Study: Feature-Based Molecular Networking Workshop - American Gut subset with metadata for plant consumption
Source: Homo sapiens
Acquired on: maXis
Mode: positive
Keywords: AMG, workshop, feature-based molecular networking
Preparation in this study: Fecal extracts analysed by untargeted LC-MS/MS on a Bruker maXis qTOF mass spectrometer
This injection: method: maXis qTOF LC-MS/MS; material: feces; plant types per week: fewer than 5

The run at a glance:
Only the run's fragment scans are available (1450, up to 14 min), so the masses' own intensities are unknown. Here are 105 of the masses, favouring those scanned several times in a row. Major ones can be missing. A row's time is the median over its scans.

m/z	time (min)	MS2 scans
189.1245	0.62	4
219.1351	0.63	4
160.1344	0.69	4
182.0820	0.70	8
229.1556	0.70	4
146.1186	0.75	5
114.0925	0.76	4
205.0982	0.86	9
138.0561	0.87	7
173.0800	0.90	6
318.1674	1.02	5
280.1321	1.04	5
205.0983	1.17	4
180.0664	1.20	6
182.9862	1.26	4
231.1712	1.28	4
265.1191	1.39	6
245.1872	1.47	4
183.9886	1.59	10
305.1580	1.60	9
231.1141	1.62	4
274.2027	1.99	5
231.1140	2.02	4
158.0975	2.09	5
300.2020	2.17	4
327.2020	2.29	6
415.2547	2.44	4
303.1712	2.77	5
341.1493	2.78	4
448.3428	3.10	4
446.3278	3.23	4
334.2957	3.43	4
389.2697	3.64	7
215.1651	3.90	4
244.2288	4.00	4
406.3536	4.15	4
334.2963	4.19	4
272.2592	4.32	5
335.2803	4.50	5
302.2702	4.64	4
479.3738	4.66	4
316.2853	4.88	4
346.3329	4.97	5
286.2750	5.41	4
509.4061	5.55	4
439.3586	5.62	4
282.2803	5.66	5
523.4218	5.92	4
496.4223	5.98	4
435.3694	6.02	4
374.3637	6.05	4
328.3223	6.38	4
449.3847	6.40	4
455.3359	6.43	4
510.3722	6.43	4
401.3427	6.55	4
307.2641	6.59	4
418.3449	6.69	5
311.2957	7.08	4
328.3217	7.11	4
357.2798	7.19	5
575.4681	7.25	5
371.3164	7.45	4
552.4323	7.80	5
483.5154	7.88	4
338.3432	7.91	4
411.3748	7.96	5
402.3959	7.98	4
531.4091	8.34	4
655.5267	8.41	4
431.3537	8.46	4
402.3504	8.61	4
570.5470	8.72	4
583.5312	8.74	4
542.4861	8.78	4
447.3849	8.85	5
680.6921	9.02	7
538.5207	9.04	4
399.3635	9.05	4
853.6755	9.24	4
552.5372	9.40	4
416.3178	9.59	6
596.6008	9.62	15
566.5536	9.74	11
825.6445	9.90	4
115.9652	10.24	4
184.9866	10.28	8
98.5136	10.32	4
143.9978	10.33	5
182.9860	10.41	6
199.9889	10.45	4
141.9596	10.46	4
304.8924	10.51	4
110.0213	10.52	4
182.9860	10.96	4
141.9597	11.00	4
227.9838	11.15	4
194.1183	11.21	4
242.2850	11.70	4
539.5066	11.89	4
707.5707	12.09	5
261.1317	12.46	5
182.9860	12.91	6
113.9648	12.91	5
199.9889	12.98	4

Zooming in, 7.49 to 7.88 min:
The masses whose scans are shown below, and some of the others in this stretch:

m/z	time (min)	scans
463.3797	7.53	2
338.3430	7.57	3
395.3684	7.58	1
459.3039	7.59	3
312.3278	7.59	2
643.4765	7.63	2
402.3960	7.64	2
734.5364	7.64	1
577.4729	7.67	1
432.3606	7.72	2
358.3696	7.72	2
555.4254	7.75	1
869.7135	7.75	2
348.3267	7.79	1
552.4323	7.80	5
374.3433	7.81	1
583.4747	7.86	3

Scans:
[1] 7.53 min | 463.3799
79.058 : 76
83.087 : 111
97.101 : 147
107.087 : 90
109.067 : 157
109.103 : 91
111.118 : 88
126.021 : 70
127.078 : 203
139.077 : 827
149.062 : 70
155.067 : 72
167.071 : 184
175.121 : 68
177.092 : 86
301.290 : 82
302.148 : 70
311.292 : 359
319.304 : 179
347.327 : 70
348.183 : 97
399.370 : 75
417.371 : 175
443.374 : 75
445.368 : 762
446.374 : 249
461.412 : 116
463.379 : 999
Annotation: Ion formula probably C29H51O4+. (p = 0.84).
Fragment ions:
  107.087 = C8H11+
  111.118 = C8H15+
  139.077 = C8H11O2+
  167.071 = C9H11O3+
  177.092 = C11H13O2+
  301.290 = C22H37+ loss of C7H14O4
  445.368 = C29H49O3+ loss of H2O
  463.379 = C29H51O4+ (precursor)

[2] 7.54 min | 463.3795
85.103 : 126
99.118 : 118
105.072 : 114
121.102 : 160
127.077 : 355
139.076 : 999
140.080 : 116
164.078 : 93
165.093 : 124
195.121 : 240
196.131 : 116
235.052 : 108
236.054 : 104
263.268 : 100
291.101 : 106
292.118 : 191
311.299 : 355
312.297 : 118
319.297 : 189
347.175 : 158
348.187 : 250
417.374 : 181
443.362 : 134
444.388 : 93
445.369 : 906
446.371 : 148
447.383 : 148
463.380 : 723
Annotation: Composition C29H51O4+; not identified further. (p = 0.96).
Candidates for C29H50O4 [M+H]+, with the chance of each:
  (3beta,22R,23R,24S)-3,22,23-Trihydroxystigmastan-6-one, CCC(C(C)C)C(O)C(O)C(C)C1CCC2C3CC(=O)C4CC(O)CCC4(C)C3CCC12C 10%
  2-hexyl-3-hydroxy-5-phenylmethoxyhexadecanoic acid, CCCCCCCCCCCC(CC(O)C(CCCCCC)C(=O)O)OCc1ccccc1 3%
  none of these 87%
Fragment ions:
  99.118 = C7H15+
  121.102 = C9H13+
  127.077 = C7H11O2+
  139.076 = C8H11O2+
  165.093 = C10H13O2+
  417.374 = C28H49O2+ loss of CH2O2
  445.369 = C29H49O3+ loss of H2O
  463.380 = C29H51O4+ (precursor)

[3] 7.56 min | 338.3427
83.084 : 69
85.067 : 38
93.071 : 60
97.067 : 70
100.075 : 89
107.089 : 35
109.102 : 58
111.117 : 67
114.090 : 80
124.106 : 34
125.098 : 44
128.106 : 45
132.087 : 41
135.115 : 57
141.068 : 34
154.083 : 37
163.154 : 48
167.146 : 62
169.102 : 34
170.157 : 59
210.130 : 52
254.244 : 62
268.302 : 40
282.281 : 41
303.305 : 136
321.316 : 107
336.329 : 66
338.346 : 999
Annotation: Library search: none. No formula scored well. Precursor loses NH3 to 321.316, H2O + NH3 to 303.305, C4H8 to 282.281. By mass alone: 111.117 C8H15+, 109.102 C8H13+, 93.071 C7H9+.

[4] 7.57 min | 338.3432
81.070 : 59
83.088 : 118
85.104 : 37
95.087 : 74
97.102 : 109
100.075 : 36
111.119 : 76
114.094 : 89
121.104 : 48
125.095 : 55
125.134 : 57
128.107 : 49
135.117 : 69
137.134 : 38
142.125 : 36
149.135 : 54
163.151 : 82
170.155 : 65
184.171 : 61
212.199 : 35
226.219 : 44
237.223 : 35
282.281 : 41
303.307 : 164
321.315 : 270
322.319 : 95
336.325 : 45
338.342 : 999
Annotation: Composition C22H44NO+; not identified further. This scan alone may not settle the call.

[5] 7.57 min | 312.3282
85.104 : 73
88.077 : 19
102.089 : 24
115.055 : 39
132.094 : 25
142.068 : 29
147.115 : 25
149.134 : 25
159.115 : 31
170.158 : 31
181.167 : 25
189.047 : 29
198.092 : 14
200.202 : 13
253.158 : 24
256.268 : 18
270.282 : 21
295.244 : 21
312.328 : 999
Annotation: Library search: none. No formula scored well. Precursor loses C3H6 to 270.282. By mass alone: 88.077 C4H10NO+.

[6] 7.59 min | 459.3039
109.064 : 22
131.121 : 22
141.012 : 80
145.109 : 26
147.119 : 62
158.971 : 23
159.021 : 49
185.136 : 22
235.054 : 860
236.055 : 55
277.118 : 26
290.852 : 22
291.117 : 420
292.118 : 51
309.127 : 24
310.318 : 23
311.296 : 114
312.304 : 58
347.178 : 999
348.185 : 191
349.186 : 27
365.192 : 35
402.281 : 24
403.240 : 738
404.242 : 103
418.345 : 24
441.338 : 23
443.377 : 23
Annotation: C28H44O3P+; most likely C28H43O3P as [M+H]+. No structure assigned. (p = 0.88). Class: Benzene and substituted derivatives.
Candidates for C28H43O3P [M+H]+, with the chance of each:
  bis(2,4-ditert-butylphenyl) hydrogen phosphite, CC(C)(C)c1ccc(OP(O)Oc2ccc(C(C)(C)C)cc2C(C)(C)C)c(C(C)(C)C)c1 49%
  bis(3,5-ditert-butylphenyl) hydrogen phosphite, CC(C)(C)c1cc(OP(O)Oc2cc(C(C)(C)C)cc(C(C)(C)C)c2)cc(C(C)(C)C)c1 3%
  bis(3,4-ditert-butylphenyl) hydrogen phosphite, CC(C)(C)c1ccc(OP(O)Oc2ccc(C(C)(C)C)c(C(C)(C)C)c2)cc1C(C)(C)C 3%
  none of these 45%
Fragment ions:
  147.119 = C11H15+
  159.021 = C6H8O3P+
  235.054 = C12H12O3P+
  291.117 = C16H20O3P+ loss of C12H24
  347.178 = C20H28O3P+ loss of C8H16
  403.240 = C24H36O3P+ loss of C4H8

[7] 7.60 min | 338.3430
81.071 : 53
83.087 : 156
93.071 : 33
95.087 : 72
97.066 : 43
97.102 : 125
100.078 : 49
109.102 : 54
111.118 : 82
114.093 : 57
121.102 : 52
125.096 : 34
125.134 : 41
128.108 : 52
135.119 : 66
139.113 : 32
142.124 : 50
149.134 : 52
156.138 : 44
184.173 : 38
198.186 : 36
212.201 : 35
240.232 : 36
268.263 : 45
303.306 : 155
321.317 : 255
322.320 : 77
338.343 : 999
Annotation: A weak lead: FA 22:1 amide, C22H43NO, [M+H]+. (p = 0.50).
Fragment ions:
  81.071 = C6H9+
  93.071 = C7H9+
  95.087 = C7H11+
  97.066 = C6H9O+
  97.102 = C7H13+
  109.102 = C8H13+
  111.118 = C8H15+
  114.093 = C6H12NO+
  121.102 = C9H13+
  125.096 = C8H13O+
  125.134 = C9H17+
  128.108 = C7H14NO+
  139.113 = C9H15O+ loss of C13H29N
  142.124 = C8H16NO+ loss of C14H28
  149.134 = C11H17+
  198.186 = C12H24NO+ loss of C10H20
  212.201 = C13H26NO+ loss of C9H18
  240.232 = C15H30NO+ loss of C7H14
  303.306 = C22H39+ loss of H2O + NH3
  321.317 = C22H41O+ loss of NH3
  338.343 = C22H44NO+ (precursor)

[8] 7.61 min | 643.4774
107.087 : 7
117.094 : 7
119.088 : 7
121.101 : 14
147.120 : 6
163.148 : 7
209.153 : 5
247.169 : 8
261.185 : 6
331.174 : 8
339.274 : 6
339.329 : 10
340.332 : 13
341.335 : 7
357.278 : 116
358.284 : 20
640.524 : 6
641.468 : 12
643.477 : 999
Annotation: Ion formula probably C34H68NaO9+. This ion alone may not settle the call.

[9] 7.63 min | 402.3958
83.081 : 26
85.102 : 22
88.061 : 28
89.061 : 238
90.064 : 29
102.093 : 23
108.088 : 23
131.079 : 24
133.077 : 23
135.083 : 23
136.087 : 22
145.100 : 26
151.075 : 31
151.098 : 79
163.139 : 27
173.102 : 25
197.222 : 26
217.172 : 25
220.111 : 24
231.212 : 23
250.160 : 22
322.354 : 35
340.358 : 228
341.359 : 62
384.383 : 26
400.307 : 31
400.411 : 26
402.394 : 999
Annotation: Ion formula probably C24H52NO3+.

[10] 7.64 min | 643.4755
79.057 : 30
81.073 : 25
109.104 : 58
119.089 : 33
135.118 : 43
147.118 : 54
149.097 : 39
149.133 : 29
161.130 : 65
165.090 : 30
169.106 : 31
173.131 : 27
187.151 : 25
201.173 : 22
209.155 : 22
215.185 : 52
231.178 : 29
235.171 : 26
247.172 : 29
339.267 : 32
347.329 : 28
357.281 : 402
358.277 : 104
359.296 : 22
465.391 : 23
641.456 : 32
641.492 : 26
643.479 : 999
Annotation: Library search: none. No formula scored well. By mass alone: 149.133 C11H17+, 147.118 C11H15+, 135.118 C10H15+.

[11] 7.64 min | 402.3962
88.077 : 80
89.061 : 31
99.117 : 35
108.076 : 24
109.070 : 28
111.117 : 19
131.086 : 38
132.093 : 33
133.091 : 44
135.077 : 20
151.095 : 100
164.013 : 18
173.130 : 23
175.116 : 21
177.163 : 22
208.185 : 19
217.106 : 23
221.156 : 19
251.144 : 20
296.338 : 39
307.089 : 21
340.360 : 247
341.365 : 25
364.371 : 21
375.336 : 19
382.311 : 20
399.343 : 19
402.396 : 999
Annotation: Ion formula probably C24H52NO3+. This scan alone may not settle the call.

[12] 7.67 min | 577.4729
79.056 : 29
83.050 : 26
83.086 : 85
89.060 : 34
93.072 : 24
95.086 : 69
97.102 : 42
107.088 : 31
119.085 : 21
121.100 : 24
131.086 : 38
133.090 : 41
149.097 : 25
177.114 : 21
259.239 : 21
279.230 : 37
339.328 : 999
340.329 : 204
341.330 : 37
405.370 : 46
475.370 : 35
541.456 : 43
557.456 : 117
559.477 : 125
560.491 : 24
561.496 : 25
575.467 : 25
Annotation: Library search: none. No formula scored well. By mass alone: 95.086 C7H11+, 83.086 C6H11+.

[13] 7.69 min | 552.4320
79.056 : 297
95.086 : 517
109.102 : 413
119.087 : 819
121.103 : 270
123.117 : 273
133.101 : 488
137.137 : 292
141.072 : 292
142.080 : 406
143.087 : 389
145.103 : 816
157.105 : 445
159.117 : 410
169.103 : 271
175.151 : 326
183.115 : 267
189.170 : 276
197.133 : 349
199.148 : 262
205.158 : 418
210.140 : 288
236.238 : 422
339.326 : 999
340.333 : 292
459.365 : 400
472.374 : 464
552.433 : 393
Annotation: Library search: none. No formula scored well. By mass alone: 169.103 C13H13+, 143.087 C11H11+, 133.101 C10H13+, 123.117 C9H15+, 119.087 C9H11+, 109.102 C8H13+, 95.086 C7H11+.

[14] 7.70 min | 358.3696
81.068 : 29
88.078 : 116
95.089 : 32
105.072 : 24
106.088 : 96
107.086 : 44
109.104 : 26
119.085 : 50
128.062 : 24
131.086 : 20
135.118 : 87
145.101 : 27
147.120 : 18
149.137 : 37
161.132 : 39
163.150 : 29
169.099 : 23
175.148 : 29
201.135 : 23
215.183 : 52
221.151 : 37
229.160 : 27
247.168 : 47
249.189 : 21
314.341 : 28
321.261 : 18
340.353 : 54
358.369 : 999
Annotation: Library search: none. No formula scored well. By mass alone: 135.118 C10H15+, 131.086 C10H11+, 107.086 C8H11+, 106.088 C4H12NO2+.

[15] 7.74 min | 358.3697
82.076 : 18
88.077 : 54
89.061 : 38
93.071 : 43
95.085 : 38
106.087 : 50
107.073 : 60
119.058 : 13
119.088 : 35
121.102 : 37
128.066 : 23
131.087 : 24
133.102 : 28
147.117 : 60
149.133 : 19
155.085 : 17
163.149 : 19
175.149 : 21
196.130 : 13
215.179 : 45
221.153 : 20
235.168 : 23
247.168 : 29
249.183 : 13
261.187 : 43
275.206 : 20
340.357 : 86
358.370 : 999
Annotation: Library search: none. No formula scored well. By mass alone: 149.133 C11H17+, 147.117 C11H15+, 133.102 C10H13+, 131.087 C10H11+, 121.102 C9H13+, 106.087 C4H12NO2+, 95.085 C7H11+, 93.071 C7H9+, 89.061 C4H9O2+, 88.077 C4H10NO+.

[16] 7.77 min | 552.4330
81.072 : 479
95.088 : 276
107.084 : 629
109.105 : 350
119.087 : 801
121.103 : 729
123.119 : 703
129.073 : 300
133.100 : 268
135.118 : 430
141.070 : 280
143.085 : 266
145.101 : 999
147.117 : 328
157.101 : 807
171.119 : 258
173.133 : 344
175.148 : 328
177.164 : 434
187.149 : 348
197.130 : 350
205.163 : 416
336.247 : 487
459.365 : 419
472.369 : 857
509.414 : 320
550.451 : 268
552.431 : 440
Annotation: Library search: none. No formula scored well. By mass alone: 173.133 C13H17+, 171.119 C13H15+, 157.101 C12H13+, 147.117 C11H15+, 145.101 C11H13+, 143.085 C11H11+, 135.118 C10H15+, 119.087 C9H11+.

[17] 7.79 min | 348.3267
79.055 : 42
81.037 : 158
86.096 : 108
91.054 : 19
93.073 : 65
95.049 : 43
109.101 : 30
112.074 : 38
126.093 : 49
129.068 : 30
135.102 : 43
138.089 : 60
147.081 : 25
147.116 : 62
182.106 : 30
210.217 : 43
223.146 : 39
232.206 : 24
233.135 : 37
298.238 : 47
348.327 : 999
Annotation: Ion formula probably C23H42NO+.

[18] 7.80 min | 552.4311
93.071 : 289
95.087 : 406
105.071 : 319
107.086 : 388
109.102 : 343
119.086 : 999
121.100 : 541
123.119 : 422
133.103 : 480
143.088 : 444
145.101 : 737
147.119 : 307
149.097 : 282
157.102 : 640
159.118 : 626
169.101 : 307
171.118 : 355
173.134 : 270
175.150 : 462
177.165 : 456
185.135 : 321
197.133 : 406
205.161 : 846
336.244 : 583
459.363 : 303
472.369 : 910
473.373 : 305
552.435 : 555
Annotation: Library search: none. No formula scored well. By mass alone: 173.134 C13H17+, 171.118 C13H15+, 169.101 C13H13+, 159.118 C12H15+, 157.102 C12H13+, 145.101 C11H13+, 133.103 C10H13+, 119.086 C9H11+, 109.102 C8H13+, 107.086 C8H11+, 105.071 C8H9+, 95.087 C7H11+, 93.071 C7H9+.

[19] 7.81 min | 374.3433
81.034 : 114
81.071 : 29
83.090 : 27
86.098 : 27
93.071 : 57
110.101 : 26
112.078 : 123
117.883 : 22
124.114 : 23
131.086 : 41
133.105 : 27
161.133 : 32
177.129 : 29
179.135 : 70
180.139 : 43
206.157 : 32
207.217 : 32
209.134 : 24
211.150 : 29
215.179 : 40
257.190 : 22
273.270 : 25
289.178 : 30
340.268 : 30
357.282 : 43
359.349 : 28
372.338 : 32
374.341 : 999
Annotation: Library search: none. No formula scored well. By mass alone: 161.133 C12H17+, 131.086 C10H11+, 93.071 C7H9+, 81.071 C6H9+, 81.034 C5H5O+.

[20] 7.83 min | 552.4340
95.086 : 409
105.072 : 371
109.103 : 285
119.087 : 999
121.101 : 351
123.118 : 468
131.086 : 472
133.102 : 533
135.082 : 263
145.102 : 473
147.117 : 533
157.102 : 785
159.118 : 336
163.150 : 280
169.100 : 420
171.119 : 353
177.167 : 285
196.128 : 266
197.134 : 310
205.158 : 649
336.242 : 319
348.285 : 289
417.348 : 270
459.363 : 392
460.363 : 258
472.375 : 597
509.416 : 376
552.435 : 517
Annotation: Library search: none. No formula scored well. By mass alone: 159.118 C12H15+, 157.102 C12H13+, 147.117 C11H15+, 145.102 C11H13+, 135.082 C9H11O+, 133.102 C10H13+, 131.086 C10H11+, 123.118 C9H15+, 121.101 C9H13+, 119.087 C9H11+, 95.086 C7H11+.

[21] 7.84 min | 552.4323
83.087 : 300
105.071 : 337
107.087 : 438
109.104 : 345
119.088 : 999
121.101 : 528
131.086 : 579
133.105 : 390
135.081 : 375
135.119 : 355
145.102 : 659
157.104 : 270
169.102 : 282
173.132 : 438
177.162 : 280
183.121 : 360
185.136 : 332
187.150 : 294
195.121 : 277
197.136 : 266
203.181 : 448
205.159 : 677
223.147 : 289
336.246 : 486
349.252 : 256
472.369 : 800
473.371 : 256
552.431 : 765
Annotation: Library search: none. No formula scored well. By mass alone: 169.102 C13H13+, 145.102 C11H13+, 131.086 C10H11+, 107.087 C8H11+, 105.071 C8H9+.

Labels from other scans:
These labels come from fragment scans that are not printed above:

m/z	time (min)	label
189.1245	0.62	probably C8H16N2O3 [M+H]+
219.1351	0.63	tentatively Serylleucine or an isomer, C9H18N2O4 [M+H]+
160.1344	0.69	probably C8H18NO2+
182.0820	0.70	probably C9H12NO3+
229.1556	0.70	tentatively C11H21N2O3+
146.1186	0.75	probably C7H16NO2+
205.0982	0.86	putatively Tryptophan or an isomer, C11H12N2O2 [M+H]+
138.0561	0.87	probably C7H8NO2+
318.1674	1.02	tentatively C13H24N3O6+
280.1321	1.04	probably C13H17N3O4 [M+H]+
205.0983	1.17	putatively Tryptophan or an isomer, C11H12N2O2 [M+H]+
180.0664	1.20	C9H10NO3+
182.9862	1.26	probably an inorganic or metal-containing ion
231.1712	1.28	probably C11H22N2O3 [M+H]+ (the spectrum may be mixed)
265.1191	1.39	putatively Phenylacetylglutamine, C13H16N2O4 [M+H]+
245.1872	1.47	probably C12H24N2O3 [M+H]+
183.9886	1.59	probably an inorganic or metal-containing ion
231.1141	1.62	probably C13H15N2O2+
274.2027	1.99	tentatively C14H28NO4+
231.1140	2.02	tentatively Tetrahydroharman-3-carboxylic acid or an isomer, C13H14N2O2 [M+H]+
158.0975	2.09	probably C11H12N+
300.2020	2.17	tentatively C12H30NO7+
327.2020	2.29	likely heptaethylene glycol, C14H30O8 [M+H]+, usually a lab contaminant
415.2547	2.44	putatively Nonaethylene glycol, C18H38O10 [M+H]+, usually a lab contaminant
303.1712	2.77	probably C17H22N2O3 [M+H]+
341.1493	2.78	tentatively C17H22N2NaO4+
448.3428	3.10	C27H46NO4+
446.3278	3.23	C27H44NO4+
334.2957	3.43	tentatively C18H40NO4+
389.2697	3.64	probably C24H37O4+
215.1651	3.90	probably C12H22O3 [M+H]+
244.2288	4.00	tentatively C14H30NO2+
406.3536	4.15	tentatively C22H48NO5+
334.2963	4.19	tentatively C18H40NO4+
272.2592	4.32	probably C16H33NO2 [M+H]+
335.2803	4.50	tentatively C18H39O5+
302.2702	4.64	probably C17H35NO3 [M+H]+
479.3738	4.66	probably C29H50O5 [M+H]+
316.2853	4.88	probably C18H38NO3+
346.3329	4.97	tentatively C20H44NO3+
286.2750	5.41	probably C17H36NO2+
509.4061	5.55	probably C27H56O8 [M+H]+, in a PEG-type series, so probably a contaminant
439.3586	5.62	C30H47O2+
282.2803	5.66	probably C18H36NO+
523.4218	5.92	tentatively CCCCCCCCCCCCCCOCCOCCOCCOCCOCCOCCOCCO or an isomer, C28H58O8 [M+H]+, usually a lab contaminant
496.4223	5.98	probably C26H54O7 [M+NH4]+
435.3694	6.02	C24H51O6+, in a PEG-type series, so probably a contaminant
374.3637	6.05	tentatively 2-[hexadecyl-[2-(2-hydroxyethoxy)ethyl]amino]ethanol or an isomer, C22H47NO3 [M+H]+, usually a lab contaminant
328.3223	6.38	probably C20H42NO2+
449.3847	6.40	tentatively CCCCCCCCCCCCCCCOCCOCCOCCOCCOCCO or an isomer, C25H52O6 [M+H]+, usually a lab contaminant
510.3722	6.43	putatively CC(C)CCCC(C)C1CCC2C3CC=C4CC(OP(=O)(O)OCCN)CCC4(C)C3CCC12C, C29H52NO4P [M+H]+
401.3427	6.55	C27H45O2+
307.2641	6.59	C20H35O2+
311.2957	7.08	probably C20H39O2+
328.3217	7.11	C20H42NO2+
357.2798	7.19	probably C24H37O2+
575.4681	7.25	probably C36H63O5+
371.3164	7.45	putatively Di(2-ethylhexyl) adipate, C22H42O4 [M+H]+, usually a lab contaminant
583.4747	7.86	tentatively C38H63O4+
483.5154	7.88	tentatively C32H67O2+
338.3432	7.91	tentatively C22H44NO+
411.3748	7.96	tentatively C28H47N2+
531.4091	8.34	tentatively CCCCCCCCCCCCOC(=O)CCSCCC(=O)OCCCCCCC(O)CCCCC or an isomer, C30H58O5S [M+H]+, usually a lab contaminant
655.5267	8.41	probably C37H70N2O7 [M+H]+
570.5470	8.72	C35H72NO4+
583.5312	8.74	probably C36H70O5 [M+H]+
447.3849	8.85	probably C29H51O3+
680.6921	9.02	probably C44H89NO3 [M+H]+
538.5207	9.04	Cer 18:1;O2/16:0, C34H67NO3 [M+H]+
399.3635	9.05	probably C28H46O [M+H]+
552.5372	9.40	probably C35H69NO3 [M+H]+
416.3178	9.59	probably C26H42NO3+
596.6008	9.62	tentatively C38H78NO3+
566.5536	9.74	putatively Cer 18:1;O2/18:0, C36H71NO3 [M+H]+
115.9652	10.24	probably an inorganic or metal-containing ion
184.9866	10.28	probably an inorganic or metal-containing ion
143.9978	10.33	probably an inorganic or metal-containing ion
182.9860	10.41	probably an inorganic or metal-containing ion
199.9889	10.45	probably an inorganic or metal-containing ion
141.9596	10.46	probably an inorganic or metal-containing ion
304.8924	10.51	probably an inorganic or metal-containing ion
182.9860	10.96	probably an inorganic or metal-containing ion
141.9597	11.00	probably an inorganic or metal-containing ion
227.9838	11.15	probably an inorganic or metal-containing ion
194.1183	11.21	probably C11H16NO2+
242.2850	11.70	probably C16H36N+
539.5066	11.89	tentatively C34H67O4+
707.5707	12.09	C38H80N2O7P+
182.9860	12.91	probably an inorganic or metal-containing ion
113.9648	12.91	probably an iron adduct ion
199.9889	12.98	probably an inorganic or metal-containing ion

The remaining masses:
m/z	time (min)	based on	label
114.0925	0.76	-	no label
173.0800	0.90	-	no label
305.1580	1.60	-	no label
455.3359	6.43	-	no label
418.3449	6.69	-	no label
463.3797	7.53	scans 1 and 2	tentatively C29H51O4+
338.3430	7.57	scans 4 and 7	tentatively FA 22:1 amide, C22H43NO [M+H]+, usually a lab contaminant
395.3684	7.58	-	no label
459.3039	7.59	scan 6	probably C28H43O3P [M+H]+
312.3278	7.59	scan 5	no label
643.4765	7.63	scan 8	tentatively C34H68NaO9+
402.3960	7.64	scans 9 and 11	tentatively C24H52NO3+
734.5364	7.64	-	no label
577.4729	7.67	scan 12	no label
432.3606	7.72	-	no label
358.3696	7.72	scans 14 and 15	no label
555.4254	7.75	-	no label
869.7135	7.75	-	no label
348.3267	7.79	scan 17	tentatively C23H42NO+
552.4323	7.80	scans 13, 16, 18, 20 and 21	no label
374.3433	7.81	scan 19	no label
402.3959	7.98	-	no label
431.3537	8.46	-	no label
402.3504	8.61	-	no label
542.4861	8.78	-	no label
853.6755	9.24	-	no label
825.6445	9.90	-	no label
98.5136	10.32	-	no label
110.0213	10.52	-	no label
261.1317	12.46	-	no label